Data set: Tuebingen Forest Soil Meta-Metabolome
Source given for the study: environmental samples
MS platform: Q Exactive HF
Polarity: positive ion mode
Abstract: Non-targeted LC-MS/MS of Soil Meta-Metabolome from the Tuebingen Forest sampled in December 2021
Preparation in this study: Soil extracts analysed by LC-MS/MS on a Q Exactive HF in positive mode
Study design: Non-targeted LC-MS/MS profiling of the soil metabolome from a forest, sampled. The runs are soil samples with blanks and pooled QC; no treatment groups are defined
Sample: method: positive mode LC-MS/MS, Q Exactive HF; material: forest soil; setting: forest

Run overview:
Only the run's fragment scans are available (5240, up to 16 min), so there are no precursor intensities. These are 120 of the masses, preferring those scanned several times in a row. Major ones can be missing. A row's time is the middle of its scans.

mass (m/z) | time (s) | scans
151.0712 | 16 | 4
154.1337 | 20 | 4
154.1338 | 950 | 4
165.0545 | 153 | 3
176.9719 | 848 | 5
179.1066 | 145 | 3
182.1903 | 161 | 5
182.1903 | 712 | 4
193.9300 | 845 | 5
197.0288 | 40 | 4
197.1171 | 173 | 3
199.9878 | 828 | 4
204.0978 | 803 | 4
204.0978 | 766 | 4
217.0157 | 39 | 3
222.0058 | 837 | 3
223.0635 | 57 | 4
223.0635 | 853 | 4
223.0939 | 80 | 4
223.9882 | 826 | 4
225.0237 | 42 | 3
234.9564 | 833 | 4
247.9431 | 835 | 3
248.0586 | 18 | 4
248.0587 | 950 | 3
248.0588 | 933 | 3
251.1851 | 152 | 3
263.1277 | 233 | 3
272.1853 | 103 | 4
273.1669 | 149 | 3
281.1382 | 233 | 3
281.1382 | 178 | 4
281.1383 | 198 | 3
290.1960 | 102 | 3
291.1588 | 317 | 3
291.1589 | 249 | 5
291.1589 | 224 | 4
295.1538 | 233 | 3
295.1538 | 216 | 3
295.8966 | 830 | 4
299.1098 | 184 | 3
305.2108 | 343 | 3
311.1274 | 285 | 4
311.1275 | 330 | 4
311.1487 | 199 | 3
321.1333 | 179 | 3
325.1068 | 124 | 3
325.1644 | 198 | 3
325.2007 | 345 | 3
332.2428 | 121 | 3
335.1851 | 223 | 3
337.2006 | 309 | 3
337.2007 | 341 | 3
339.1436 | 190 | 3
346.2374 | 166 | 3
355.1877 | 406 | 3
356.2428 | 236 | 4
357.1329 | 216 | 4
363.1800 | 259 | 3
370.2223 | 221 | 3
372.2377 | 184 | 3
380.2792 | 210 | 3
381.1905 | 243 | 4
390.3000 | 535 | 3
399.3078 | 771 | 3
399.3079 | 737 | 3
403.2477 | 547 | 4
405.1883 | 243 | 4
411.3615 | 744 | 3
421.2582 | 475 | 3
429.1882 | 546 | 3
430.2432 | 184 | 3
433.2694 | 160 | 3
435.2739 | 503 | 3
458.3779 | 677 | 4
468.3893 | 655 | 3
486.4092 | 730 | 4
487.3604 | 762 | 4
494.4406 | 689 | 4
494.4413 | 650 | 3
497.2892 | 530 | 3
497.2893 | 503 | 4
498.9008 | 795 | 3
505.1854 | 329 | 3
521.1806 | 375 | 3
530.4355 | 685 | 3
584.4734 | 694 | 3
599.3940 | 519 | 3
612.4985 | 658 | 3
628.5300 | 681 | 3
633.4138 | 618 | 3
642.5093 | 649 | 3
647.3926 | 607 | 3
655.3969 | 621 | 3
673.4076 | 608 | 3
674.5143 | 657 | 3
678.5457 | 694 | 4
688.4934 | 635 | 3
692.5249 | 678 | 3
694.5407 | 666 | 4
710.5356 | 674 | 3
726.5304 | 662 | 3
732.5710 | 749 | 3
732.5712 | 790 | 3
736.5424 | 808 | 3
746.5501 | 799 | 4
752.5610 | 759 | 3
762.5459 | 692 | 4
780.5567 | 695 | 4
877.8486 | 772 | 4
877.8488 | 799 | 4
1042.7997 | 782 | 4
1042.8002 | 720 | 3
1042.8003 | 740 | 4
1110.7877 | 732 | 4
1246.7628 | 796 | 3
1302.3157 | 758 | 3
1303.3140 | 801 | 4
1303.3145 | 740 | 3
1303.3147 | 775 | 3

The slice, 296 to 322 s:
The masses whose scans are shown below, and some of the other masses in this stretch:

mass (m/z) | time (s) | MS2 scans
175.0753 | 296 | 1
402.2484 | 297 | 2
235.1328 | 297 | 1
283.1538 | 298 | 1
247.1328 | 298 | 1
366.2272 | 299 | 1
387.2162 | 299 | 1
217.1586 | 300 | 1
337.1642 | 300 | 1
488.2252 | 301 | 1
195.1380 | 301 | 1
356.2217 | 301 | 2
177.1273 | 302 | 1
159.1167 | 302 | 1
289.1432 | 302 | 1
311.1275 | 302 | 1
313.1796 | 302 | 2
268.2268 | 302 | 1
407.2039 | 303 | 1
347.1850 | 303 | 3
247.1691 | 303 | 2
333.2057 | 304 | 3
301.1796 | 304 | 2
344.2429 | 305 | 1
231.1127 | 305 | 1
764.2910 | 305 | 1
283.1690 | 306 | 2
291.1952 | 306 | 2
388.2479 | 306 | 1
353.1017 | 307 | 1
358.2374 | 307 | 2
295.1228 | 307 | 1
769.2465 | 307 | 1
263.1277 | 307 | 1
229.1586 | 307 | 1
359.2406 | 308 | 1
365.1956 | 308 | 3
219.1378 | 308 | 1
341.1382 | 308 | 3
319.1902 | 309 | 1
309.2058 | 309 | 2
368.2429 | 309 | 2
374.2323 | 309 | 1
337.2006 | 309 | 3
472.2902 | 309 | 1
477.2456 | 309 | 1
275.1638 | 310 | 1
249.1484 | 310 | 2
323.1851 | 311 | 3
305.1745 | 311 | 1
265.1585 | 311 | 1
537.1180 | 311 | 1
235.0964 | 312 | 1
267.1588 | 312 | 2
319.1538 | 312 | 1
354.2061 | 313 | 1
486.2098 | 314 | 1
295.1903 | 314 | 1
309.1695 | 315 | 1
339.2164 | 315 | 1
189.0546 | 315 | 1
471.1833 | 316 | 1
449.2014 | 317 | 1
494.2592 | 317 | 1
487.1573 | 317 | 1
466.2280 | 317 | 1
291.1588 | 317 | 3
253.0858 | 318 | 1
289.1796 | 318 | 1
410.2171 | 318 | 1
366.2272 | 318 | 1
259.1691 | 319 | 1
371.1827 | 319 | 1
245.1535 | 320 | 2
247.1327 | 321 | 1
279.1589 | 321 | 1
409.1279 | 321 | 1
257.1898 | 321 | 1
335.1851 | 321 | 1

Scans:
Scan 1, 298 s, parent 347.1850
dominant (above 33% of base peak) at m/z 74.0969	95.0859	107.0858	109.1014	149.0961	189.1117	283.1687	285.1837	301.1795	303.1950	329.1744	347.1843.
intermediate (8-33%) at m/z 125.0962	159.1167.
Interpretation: Likely formula C20H26O5 ([M+H]+, ion C20H27O5+). Estimated probability 0.71.
Peak assignments:
347.1843 C20H27O5+ (precursor)
329.1744 C20H25O4+ (H2O lost)
303.1950 C19H27O3+ (CO2 lost)
301.1795 C19H25O3+ (CH2O2 lost)
283.1687 C19H23O2+ (CH2O2 + H2O lost)
189.1117 C9H17O4+
125.0962 C8H13O+
109.1014 C8H13+
107.0858 C8H11+
95.0859 C7H11+

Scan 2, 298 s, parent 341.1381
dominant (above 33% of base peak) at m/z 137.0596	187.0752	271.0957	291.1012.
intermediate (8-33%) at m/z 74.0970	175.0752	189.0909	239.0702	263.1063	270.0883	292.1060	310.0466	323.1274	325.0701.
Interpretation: [M+H-H2O]+ of C20H22O6; best candidate, uncertain: pinoresinol, COc1cc(C2OCC3C(c4ccc(O)c(OC)c4)OCC23)ccc1O. Estimated probability 0.70.
Chance of each structure for C20H22O6 [M+H-H2O]+:
pinoresinol, COc1cc(C2OCC3C(c4ccc(O)c(OC)c4)OCC23)ccc1O 0.70
COc1cc(C2c3cc(O)c(OC)cc3CC3C(O)OCC23)ccc1O 0.07
COc1ccc(C2OCC3C(c4ccc(O)c(OC)c4)OCC23)cc1O 0.05
COc1cc(C2c3cc(O)c(OC)cc3C(O)C3COCC23)ccc1O 0.04
COc1ccc(C2OCC3C(c4ccc(OC)c(O)c4)OCC23)cc1O 0.03
other 0.11
Peak assignments:
323.1274 C20H19O4+ (H2O lost)
291.1012 C19H15O3+
270.0883 C16H14O4+•
263.1063 C18H15O2+ (C2H6O3 lost)
239.0702 C15H11O3+
189.0909 C12H13O2+
187.0752 C12H11O2+
175.0752 C11H11O2+
137.0596 C8H9O2+

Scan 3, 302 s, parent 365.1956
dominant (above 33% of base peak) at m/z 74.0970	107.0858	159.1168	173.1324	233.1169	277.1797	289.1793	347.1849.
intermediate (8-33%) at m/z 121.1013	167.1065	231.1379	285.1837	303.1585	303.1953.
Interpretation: Likely formula C20H28O6 ([M+H]+, ion C20H29O6+). Estimated probability 0.91.
Chance of each structure for C20H28O6 [M+H]+:
CC12CCCC34COC(C)(CC(OC1=O)C23)C41CCC2(COC(O)C2)O1 0.06
CC1CC2OC(=O)C3(C)C(=O)CCC(C)(C23)C12CCC1(COC(O)C1)O2 0.04
CC1COC2CC34C5CC(C(C)(C)C)C36CCOC6OC4(C(=O)O5)C12O 0.04
CC12CCCC3(C)C1C(CC1(CO1)C31CCC3(COC(O)C3)O1)OC2=O 0.03
other 0.83
Peak assignments:
347.1849 C20H27O5+ (H2O lost)
303.1953 C19H27O3+ (CH2O3 lost)
303.1585 C18H23O4+ (C2H6O2 lost)
289.1793 C18H25O3+ (C2H4O3 lost)
277.1797 C17H25O3+ (C3H4O3 lost)
233.1169 C14H17O3+
231.1379 C15H19O2+
167.1065 C10H15O2+
107.0858 C8H11+

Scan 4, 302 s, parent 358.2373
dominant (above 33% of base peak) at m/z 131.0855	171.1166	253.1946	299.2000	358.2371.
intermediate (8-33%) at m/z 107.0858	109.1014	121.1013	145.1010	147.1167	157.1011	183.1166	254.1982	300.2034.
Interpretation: The ion is C22H32NO3+. Estimated probability 0.99. Class: Prenol lipids.
Peak assignments:
358.2371 C22H32NO3+ (precursor)
299.2000 C20H27O2+ (C2H5NO lost)
253.1946 C19H25+
183.1166 C14H15+
109.1014 C8H13+
107.0858 C8H11+

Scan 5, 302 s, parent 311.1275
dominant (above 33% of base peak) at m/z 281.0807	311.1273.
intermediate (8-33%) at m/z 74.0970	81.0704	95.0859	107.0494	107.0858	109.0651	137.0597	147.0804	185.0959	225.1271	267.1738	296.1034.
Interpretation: Likely formula C19H18O4 ([M+H]+, ion C19H19O4+). Estimated probability 0.81.
Peak assignments:
311.1273 C19H19O4+ (precursor)
281.0807 C17H13O4+ (C2H6 lost)
225.1271 C16H17O+ (C3H2O3 lost)
185.0959 C13H13O+
137.0597 C8H9O2+
109.0651 C7H9O+
107.0858 C8H11+
107.0494 C7H7O+
95.0859 C7H11+
81.0704 C6H9+

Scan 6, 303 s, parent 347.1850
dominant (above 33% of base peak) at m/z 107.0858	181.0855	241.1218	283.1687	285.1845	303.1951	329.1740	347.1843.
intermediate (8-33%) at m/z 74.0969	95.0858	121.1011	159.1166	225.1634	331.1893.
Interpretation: The ion is C20H27O5+. Estimated probability 0.99.
Peak assignments:
347.1843 C20H27O5+ (precursor)
303.1951 C19H27O3+ (CO2 lost)
285.1845 C19H25O2+ (CH2O3 lost)
283.1687 C19H23O2+ (CH2O2 + H2O lost)
241.1218 C16H17O2+
225.1634 C17H21+
181.0855 C10H13O3+
107.0858 C8H11+
95.0858 C7H11+

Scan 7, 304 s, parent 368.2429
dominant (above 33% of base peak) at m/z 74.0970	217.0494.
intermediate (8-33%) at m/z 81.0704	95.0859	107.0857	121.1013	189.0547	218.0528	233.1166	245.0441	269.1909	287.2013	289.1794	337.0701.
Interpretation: The ion is C20H34NO5+. Estimated probability 0.99.
Peak assignments:
289.1794 C18H25O3+
287.2013 C19H27O2+
269.1909 C19H25O+
189.0547 C11H9O3+
107.0857 C8H11+
95.0859 C7H11+
81.0704 C6H9+

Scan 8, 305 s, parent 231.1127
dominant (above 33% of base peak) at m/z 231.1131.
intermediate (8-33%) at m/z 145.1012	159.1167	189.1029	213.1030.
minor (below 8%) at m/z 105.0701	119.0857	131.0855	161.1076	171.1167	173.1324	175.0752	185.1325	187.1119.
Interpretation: The ion is C13H15N2O2+. Estimated probability 1.00.
Peak assignments:
231.1131 C13H15N2O2+ (precursor)
213.1030 C13H13N2O+ (H2O lost)
189.1029 C11H13N2O+ (C2H2O lost)
175.0752 C11H11O2+ (C2H4N2 lost)
161.1076 C10H13N2+ (C3H2O2 lost)
119.0857 C9H11+
105.0701 C8H9+

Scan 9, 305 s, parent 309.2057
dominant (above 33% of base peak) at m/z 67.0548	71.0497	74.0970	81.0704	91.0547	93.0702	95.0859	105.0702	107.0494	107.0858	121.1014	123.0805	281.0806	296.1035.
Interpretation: Likely formula C18H28O4 ([M+H]+, ion C18H29O4+). Estimated probability 0.72.
Peak assignments:
123.0805 C8H11O+
107.0858 C8H11+
107.0494 C7H7O+
105.0702 C8H9+
95.0859 C7H11+
93.0702 C7H9+
91.0547 C7H7+
81.0704 C6H9+
71.0497 C4H7O+
67.0548 C5H7+

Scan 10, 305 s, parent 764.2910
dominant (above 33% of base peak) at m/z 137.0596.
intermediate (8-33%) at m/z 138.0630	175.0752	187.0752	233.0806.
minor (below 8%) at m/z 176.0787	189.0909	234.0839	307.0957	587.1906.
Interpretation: [M+NH4]+ of C40H42O14; a weak lead is Bis-5,5-nortrachelogenin, COc1cc(CC2(O)C(=O)OCC2Cc2cc(OC)c(O)c(-c3cc(CC4COC(=O)C4(O)Cc4ccc(O)c(OC)c4)cc(OC)c3O)c2)ccc1O or something close to it. Estimated probability 0.52. Class: Furanoid lignans.
Peak assignments:
587.1906 C33H31O10+
233.0806 C13H13O4+
189.0909 C12H13O2+
187.0752 C12H11O2+
175.0752 C11H11O2+
137.0596 C8H9O2+

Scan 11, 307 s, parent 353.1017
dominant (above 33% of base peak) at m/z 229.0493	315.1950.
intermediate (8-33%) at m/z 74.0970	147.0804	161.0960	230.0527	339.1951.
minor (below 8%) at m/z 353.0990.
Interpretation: Low-mass fragments fit 74.0970 C4H12N+.

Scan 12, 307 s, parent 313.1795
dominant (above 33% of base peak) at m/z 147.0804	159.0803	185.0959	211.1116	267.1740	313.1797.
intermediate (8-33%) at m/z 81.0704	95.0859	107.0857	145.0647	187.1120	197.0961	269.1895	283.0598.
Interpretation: The ion is C20H25O3+. Estimated probability 1.00.
Peak assignments:
313.1797 C20H25O3+ (precursor)
269.1895 C19H25O+ (CO2 lost)
267.1740 C19H23O+ (CH2O2 lost)
211.1116 C15H15O+
197.0961 C14H13O+
187.1120 C13H15O+
185.0959 C13H13O+
159.0803 C11H11O+
145.0647 C10H9O+
107.0857 C8H11+
95.0859 C7H11+
81.0704 C6H9+

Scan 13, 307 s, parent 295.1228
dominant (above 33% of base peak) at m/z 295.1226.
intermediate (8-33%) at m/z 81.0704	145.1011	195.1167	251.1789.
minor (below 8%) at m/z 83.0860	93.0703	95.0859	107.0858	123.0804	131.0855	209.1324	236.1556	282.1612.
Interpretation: Low-mass fragments fit 123.0804 C8H11O+, 107.0858 C8H11+, 95.0859 C7H11+, 93.0703 C7H9+, 83.0860 C6H11+, 81.0704 C6H9+.

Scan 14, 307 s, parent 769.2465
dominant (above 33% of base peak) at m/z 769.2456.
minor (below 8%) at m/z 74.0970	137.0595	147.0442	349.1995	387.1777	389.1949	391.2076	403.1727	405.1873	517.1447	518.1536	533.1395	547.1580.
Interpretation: Comes out with scan 10, and together they fit one molecule, C40H42O14, as [M+NH4]+ there and [M+Na]+ here. The ion is then C40H42NaO14+.
Peak assignments:
769.2456 C40H42NaO14+ (precursor)
547.1580 C28H28NaO10+
403.1727 C20H28NaO7+
389.1949 C20H30NaO6+
387.1777 C20H28NaO6+
349.1995 C18H30NaO5+
147.0442 C9H7O2+
137.0595 C8H9O2+

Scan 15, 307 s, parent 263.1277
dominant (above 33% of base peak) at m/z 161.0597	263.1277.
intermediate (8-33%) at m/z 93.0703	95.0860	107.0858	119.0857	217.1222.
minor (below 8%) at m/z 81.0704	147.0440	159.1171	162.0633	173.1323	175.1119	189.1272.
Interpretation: The ion is C15H19O4+. Estimated probability 1.00.
Peak assignments:
263.1277 C15H19O4+ (precursor)
217.1222 C14H17O2+ (CH2O2 lost)
189.1272 C13H17O+ (C2H2O3 lost)
175.1119 C12H15O+ (C3H4O3 lost)
161.0597 C10H9O2+
147.0440 C9H7O2+
119.0857 C9H11+
107.0858 C8H11+
95.0860 C7H11+
93.0703 C7H9+
81.0704 C6H9+

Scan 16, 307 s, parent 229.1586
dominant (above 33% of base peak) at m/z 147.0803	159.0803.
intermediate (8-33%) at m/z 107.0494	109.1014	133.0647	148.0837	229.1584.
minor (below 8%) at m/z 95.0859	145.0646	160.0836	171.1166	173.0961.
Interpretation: The ion is C16H21O+. Estimated probability 0.99.
Peak assignments:
229.1584 C16H21O+ (precursor)
173.0961 C12H13O+ (C4H8 lost)
159.0803 C11H11O+ (C5H10 lost)
145.0646 C10H9O+ (C6H12 lost)
133.0647 C9H9O+ (C7H12 lost)
109.1014 C8H13+
107.0494 C7H7O+
95.0859 C7H11+

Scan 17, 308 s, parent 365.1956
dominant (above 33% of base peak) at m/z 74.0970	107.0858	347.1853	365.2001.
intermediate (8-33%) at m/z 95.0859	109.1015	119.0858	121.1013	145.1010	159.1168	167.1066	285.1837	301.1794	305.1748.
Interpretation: Likely formula C20H28O6 ([M+H]+, ion C20H29O6+). Estimated probability 0.76.
Peak assignments:
365.2001 C20H29O6+ (precursor)
347.1853 C20H27O5+ (H2O lost)
305.1748 C18H25O4+ (C2H4O2 lost)
301.1794 C19H25O3+ (CH2O2 + H2O lost)
167.1066 C10H15O2+
119.0858 C9H11+
109.1015 C8H13+
107.0858 C8H11+
95.0859 C7H11+

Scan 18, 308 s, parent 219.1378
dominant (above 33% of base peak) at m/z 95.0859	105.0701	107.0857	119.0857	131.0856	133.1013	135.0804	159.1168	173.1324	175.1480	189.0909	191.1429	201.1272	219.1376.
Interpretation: The ion is C14H19O2+. Estimated probability 1.00.
Peak assignments:
219.1376 C14H19O2+ (precursor)
201.1272 C14H17O+ (H2O lost)
191.1429 C13H19O+ (CO lost)
189.0909 C12H13O2+ (C2H6 lost)
175.1480 C13H19+ (CO2 lost)
135.0804 C9H11O+ (C5H8O lost)
119.0857 C9H11+
107.0857 C8H11+
105.0701 C8H9+
95.0859 C7H11+

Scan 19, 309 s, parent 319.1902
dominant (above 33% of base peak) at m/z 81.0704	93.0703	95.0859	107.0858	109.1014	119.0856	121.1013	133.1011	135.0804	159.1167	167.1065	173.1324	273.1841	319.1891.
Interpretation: The ion is C19H27O4+. Estimated probability 1.00.
Peak assignments:
319.1891 C19H27O4+ (precursor)
167.1065 C10H15O2+
135.0804 C9H11O+
119.0856 C9H11+
109.1014 C8H13+
107.0858 C8H11+
95.0859 C7H11+
93.0703 C7H9+
81.0704 C6H9+

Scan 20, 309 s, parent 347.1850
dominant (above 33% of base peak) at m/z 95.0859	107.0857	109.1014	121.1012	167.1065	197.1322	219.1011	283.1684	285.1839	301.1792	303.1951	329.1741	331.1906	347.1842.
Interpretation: The ion is C20H27O5+. This scan alone may not settle the call. Estimated probability 0.98.
Peak assignments:
347.1842 C20H27O5+ (precursor)
329.1741 C20H25O4+ (H2O lost)
303.1951 C19H27O3+ (CO2 lost)
301.1792 C19H25O3+ (CH2O2 lost)
219.1011 C13H15O3+
197.1322 C15H17+
167.1065 C10H15O2+
109.1014 C8H13+
107.0857 C8H11+
95.0859 C7H11+

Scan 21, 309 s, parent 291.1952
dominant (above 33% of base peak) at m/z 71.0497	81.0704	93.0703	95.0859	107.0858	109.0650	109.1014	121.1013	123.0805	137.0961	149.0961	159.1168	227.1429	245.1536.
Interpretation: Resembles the [M+H]+ spectrum of 11-Ketotestosterone (CC12CCC(=O)C=C1CCC1C2C(=O)CC2(C)C(O)CCC12, m/z 303.1955); the precursor differs by -C. (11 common, 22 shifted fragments) So [M+H]+ of C18H26O3. The link is tentative.
Peak assignments:
227.1429 C16H19O+
137.0961 C9H13O+
123.0805 C8H11O+
109.1014 C8H13+
109.0650 C7H9O+
107.0858 C8H11+
95.0859 C7H11+
93.0703 C7H9+
81.0704 C6H9+
71.0497 C4H7O+

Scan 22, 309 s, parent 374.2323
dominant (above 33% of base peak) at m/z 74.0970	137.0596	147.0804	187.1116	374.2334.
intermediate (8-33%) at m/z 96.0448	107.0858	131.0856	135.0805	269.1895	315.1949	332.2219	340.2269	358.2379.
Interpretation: Ion formula probably C22H32NO4+. Estimated probability 0.61.
Peak assignments:
374.2334 C22H32NO4+ (precursor)
332.2219 C20H30NO3+ (C2H2O lost)
315.1949 C20H27O3+ (C2H5NO lost)
269.1895 C19H25O+
187.1116 C13H15O+
137.0596 C8H9O2+
135.0805 C9H11O+
107.0858 C8H11+
96.0448 C5H6NO+
74.0970 C4H12N+

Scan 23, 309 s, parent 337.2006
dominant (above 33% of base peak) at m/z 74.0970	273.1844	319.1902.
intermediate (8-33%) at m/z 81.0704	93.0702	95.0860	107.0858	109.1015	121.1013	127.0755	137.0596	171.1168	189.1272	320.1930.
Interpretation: Likely formula C19H28O5 ([M+H]+, ion C19H29O5+). Estimated probability 0.78.
Peak assignments:
319.1902 C19H27O4+ (H2O lost)
273.1844 C18H25O2+ (CH2O2 + H2O lost)
189.1272 C13H17O+
137.0596 C8H9O2+
127.0755 C7H11O2+
109.1015 C8H13+
107.0858 C8H11+
95.0860 C7H11+
93.0702 C7H9+
81.0704 C6H9+

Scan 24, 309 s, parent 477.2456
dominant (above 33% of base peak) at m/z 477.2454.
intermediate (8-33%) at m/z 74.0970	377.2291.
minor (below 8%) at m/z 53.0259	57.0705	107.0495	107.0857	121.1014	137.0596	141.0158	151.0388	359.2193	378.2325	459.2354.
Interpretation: Losses from the precursor: H2O to 459.2354. Low-mass fragments fit 151.0388 C8H7O3+, 107.0857 C8H11+, 107.0495 C7H7O+, 74.0970 C4H12N+.

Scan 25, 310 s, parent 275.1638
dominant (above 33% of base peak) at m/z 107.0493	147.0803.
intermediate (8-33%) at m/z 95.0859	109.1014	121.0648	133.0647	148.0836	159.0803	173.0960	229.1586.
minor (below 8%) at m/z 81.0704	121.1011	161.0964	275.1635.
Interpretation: The ion is C17H23O3+. Estimated probability 1.00.
Peak assignments:
275.1635 C17H23O3+ (precursor)
229.1586 C16H21O+ (CH2O2 lost)
173.0960 C12H13O+
161.0964 C11H13O+
159.0803 C11H11O+
133.0647 C9H9O+
121.0648 C8H9O+
109.1014 C8H13+
107.0493 C7H7O+
95.0859 C7H11+
81.0704 C6H9+

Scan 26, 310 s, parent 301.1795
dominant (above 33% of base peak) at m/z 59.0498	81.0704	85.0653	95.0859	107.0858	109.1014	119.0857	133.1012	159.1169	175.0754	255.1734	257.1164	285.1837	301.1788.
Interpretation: The ion is C19H25O3+. Estimated probability 0.99.
Peak assignments:
301.1788 C19H25O3+ (precursor)
175.0754 C11H11O2+
119.0857 C9H11+
109.1014 C8H13+
107.0858 C8H11+
95.0859 C7H11+
85.0653 C5H9O+
81.0704 C6H9+
59.0498 C3H7O+

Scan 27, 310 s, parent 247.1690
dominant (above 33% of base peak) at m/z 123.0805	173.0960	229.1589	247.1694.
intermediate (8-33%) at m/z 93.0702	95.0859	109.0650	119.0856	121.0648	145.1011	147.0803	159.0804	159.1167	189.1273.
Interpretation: The ion is C16H23O2+. Estimated probability 1.00.
Peak assignments:
247.1694 C16H23O2+ (precursor)
229.1589 C16H21O+ (H2O lost)
189.1273 C13H17O+ (C3H6O lost)
173.0960 C12H13O+ (C4H10O lost)
159.0804 C11H11O+ (C5H12O lost)
123.0805 C8H11O+
121.0648 C8H9O+
119.0856 C9H11+
109.0650 C7H9O+
95.0859 C7H11+
93.0702 C7H9+

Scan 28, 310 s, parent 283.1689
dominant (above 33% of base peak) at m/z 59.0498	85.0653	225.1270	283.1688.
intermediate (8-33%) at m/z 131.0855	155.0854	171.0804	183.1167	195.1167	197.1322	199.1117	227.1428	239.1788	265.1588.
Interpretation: The ion is C19H23O2+. Estimated probability 1.00.
Peak assignments:
283.1688 C19H23O2+ (precursor)
265.1588 C19H21O+ (H2O lost)
239.1788 C18H23+ (CO2 lost)
227.1428 C16H19O+ (C3H4O lost)
225.1270 C16H17O+ (C3H6O lost)
199.1117 C14H15O+ (C5H8O lost)
197.1322 C15H17+ (C4H6O2 lost)
195.1167 C15H15+ (C4H8O2 lost)
183.1167 C14H15+
171.0804 C12H11O+
155.0854 C12H11+
85.0653 C5H9O+
59.0498 C3H7O+

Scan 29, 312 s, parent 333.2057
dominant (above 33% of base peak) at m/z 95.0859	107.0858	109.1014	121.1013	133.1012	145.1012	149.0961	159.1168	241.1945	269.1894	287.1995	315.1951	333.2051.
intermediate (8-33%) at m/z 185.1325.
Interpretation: The ion is C20H29O4+. Estimated probability 1.00.
Peak assignments:
333.2051 C20H29O4+ (precursor)
315.1951 C20H27O3+ (H2O lost)
269.1894 C19H25O+ (CH2O2 + H2O lost)
241.1945 C18H25+ (C2H4O4 lost)
185.1325 C14H17+
109.1014 C8H13+
107.0858 C8H11+
95.0859 C7H11+

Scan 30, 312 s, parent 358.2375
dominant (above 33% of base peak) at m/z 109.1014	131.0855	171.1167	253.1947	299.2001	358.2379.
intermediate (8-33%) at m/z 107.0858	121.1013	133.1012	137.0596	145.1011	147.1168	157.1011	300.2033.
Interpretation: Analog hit: a known compound | C=CC1(C)C=C2C(O)CC3C(C)(C(=O)O)CCCC3(C)C2CC1 | [M+CH3CN+H]+ | delta -2.0157 | -H2. 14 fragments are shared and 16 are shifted. Likely C20H28O3, observed as [M+CH3CN+H]+. The formula is firmer than the structure.
Peak assignments:
358.2379 C22H32NO3+ (precursor)
299.2001 C20H27O2+ (C2H5NO lost)
253.1947 C19H25+
109.1014 C8H13+
107.0858 C8H11+

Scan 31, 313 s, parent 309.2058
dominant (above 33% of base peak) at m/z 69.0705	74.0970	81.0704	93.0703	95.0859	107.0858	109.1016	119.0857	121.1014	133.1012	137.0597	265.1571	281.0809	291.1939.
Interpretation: Likely formula C18H28O4 ([M+H]+, ion C18H29O4+). Estimated probability 0.84.
Peak assignments:
137.0597 C8H9O2+
119.0857 C9H11+
109.1016 C8H13+
107.0858 C8H11+
95.0859 C7H11+
93.0703 C7H9+
81.0704 C6H9+
69.0705 C5H9+

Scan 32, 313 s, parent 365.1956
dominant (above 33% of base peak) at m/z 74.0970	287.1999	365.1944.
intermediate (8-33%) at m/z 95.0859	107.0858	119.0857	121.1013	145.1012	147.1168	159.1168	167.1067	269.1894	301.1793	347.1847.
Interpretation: The ion is C20H29O6+. Estimated probability 0.99.
Peak assignments:
365.1944 C20H29O6+ (precursor)
347.1847 C20H27O5+ (H2O lost)
301.1793 C19H25O3+ (CH2O2 + H2O lost)
287.1999 C19H27O2+ (CH2O4 lost)
269.1894 C19H25O+ (CH4O5 lost)
167.1067 C10H15O2+
119.0857 C9H11+
107.0858 C8H11+
95.0859 C7H11+

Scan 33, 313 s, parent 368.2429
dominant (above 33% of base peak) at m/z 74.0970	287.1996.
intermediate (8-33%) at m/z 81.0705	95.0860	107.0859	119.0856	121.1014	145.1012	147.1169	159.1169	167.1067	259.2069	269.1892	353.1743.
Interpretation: The ion is C20H34NO5+. Estimated probability 1.00.
Peak assignments:
167.1067 C10H15O2+
119.0856 C9H11+
107.0859 C8H11+
95.0860 C7H11+
81.0705 C6H9+

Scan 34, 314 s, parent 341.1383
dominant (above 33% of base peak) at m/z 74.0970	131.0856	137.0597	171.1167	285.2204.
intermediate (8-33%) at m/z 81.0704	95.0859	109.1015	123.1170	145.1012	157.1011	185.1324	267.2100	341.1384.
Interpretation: Ion formula probably C20H21O5+. Estimated probability 0.86.
Peak assignments:
341.1384 C20H21O5+ (precursor)
185.1324 C14H17+
137.0597 C8H9O2+
123.1170 C9H15+
109.1015 C8H13+
95.0859 C7H11+
81.0704 C6H9+

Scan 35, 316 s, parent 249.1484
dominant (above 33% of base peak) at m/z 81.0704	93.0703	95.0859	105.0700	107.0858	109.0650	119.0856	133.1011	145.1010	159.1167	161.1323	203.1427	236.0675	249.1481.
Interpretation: Likely formula C15H20O3 ([M+H]+, ion C15H21O3+). Estimated probability 0.90.
Peak assignments:
249.1481 C15H21O3+ (precursor)
203.1427 C14H19O+ (CH2O2 lost)
161.1323 C12H17+ (C3H4O3 lost)
119.0856 C9H11+
109.0650 C7H9O+
107.0858 C8H11+
105.0700 C8H9+
95.0859 C7H11+
93.0703 C7H9+
81.0704 C6H9+

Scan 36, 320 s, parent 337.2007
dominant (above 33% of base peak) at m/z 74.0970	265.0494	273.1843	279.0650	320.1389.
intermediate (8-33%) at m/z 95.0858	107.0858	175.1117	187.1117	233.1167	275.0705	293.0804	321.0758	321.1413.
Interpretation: Likely formula C19H28O5 ([M+H]+, ion C19H29O5+). Estimated probability 0.90.
Peak assignments:
273.1843 C18H25O2+ (CH2O2 + H2O lost)
233.1167 C14H17O3+
187.1117 C13H15O+
175.1117 C12H15O+
107.0858 C8H11+
95.0858 C7H11+

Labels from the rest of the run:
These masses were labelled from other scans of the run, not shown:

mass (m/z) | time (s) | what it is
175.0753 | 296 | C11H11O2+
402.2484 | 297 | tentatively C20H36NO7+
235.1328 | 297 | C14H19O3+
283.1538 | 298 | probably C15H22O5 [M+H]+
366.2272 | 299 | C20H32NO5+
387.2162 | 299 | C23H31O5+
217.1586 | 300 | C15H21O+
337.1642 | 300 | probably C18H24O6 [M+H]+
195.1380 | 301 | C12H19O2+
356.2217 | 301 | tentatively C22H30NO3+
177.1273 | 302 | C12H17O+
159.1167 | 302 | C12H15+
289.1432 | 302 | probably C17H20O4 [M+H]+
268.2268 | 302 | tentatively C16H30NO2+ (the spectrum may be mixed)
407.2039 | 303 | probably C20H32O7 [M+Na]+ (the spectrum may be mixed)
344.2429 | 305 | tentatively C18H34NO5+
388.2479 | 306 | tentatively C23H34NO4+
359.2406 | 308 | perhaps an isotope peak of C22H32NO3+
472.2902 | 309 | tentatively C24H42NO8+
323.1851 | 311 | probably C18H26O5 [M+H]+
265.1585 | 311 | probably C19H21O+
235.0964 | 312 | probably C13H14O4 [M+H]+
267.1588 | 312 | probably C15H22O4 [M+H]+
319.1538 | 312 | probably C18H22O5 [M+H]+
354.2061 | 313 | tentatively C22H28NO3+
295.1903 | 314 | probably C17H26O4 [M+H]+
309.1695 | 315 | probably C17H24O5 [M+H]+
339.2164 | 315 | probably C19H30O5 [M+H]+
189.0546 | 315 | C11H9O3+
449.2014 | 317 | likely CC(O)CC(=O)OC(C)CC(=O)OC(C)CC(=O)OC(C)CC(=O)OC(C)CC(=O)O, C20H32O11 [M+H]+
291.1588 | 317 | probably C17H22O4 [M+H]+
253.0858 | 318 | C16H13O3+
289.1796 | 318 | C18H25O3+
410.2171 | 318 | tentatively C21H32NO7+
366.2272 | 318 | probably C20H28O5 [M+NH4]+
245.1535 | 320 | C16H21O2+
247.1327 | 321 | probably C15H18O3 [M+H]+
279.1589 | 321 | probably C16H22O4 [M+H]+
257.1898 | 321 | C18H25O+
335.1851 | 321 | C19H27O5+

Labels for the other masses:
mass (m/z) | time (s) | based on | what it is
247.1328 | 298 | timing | probably [M+H-2H2O]+ of the molecule that gives 283.1538 (C15H22O5)
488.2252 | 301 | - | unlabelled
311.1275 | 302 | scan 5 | probably C19H18O4 [M+H]+
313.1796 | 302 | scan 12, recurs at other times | C20H25O3+ (perhaps background, or a peak's tail)
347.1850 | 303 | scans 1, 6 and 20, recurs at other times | probably C20H26O5 [M+H]+ (perhaps background, or a peak's tail)
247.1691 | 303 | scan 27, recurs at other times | C16H23O2+ (perhaps background, or a peak's tail)
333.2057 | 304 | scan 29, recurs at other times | C20H29O4+ (perhaps background, or a peak's tail)
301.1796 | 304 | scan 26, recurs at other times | C19H25O3+ (perhaps background, or a peak's tail)
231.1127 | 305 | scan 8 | C13H15N2O2+
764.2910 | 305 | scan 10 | tentatively Bis-5,5-nortrachelogenin or an isomer, C40H42O14 [M+NH4]+
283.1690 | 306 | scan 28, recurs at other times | C19H23O2+ (perhaps background, or a peak's tail)
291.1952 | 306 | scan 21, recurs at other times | probably C18H26O3 [M+H]+ (perhaps background, or a peak's tail)
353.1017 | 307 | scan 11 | unlabelled
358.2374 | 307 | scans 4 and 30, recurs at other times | probably C20H28O3 [M+CH3CN+H]+ (perhaps background, or a peak's tail)
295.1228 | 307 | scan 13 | unlabelled
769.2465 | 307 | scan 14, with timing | probably [M+Na]+ of the molecule that gives 764.2910 (tentatively Bis-5,5-nortrachelogenin or an isomer)
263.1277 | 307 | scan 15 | C15H19O4+
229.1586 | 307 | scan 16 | C16H21O+
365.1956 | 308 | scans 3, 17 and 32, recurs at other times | probably C20H28O6 [M+H]+ (perhaps background, or a peak's tail)
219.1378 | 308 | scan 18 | C14H19O2+
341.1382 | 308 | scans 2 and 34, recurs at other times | tentatively pinoresinol, C20H22O6 [M+H-H2O]+ (perhaps background, or a peak's tail)
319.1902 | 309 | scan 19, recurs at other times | C19H27O4+ (perhaps background, or a peak's tail)
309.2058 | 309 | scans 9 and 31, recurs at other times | probably C18H28O4 [M+H]+ (perhaps background, or a peak's tail)
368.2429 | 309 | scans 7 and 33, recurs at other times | C20H34NO5+ (perhaps background, or a peak's tail)
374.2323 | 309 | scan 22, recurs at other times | tentatively C22H32NO4+ (perhaps background, or a peak's tail)
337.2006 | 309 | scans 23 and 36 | probably C19H28O5 [M+H]+
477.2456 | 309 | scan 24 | unlabelled
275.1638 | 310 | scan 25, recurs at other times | C17H23O3+ (perhaps background, or a peak's tail)
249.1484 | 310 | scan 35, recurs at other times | probably C15H20O3 [M+H]+ (perhaps background, or a peak's tail)
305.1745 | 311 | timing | probably [M+H-H2O]+ of the molecule that gives 323.1851 (C18H26O5)
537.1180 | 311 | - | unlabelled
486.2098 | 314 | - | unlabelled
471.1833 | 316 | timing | probably [M+Na]+ of the molecule that gives 449.2014 (C20H32O11)
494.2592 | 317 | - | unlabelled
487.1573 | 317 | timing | probably [M+K]+ of the molecule that gives 449.2014 (C20H32O11)
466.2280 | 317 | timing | probably [M+NH4]+ of the molecule that gives 449.2014 (C20H32O11)
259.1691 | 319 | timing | probably [M+H-2H2O]+ of the molecule that gives 295.1903 (C17H26O4)
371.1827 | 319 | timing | probably [M+Na]+ of the molecule that gives 366.2272 (C20H28O5)
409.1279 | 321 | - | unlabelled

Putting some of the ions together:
- At 298 s, 2 masses probably come from one molecule, C15H22O5: 283.1538 [M+H]+ and 247.1328 [M+H-2H2O]+.
- At 305 s, 2 masses probably come from one molecule, tentatively Bis-5,5-nortrachelogenin or an isomer (C40H42O14): 764.2910 [M+NH4]+ and 769.2465 [M+Na]+.
- At 311 s, 2 masses probably come from one molecule, C18H26O5: 323.1851 [M+H]+ and 305.1745 [M+H-H2O]+.
- At 314 s, 2 masses probably come from one molecule, C17H26O4: 295.1903 [M+H]+ and 259.1691 [M+H-2H2O]+.
- At 317 s, 4 masses probably come from one molecule, likely CC(O)CC(=O)OC(C)CC(=O)OC(C)CC(=O)OC(C)CC(=O)OC(C)CC(=O)O (C20H32O11): 449.2014 [M+H]+, 471.1833 [M+Na]+, 466.2280 [M+NH4]+ and 487.1573 [M+K]+.
- At 318 s, 2 masses probably come from one molecule, C20H28O5: 366.2272 [M+NH4]+ and 371.1827 [M+Na]+.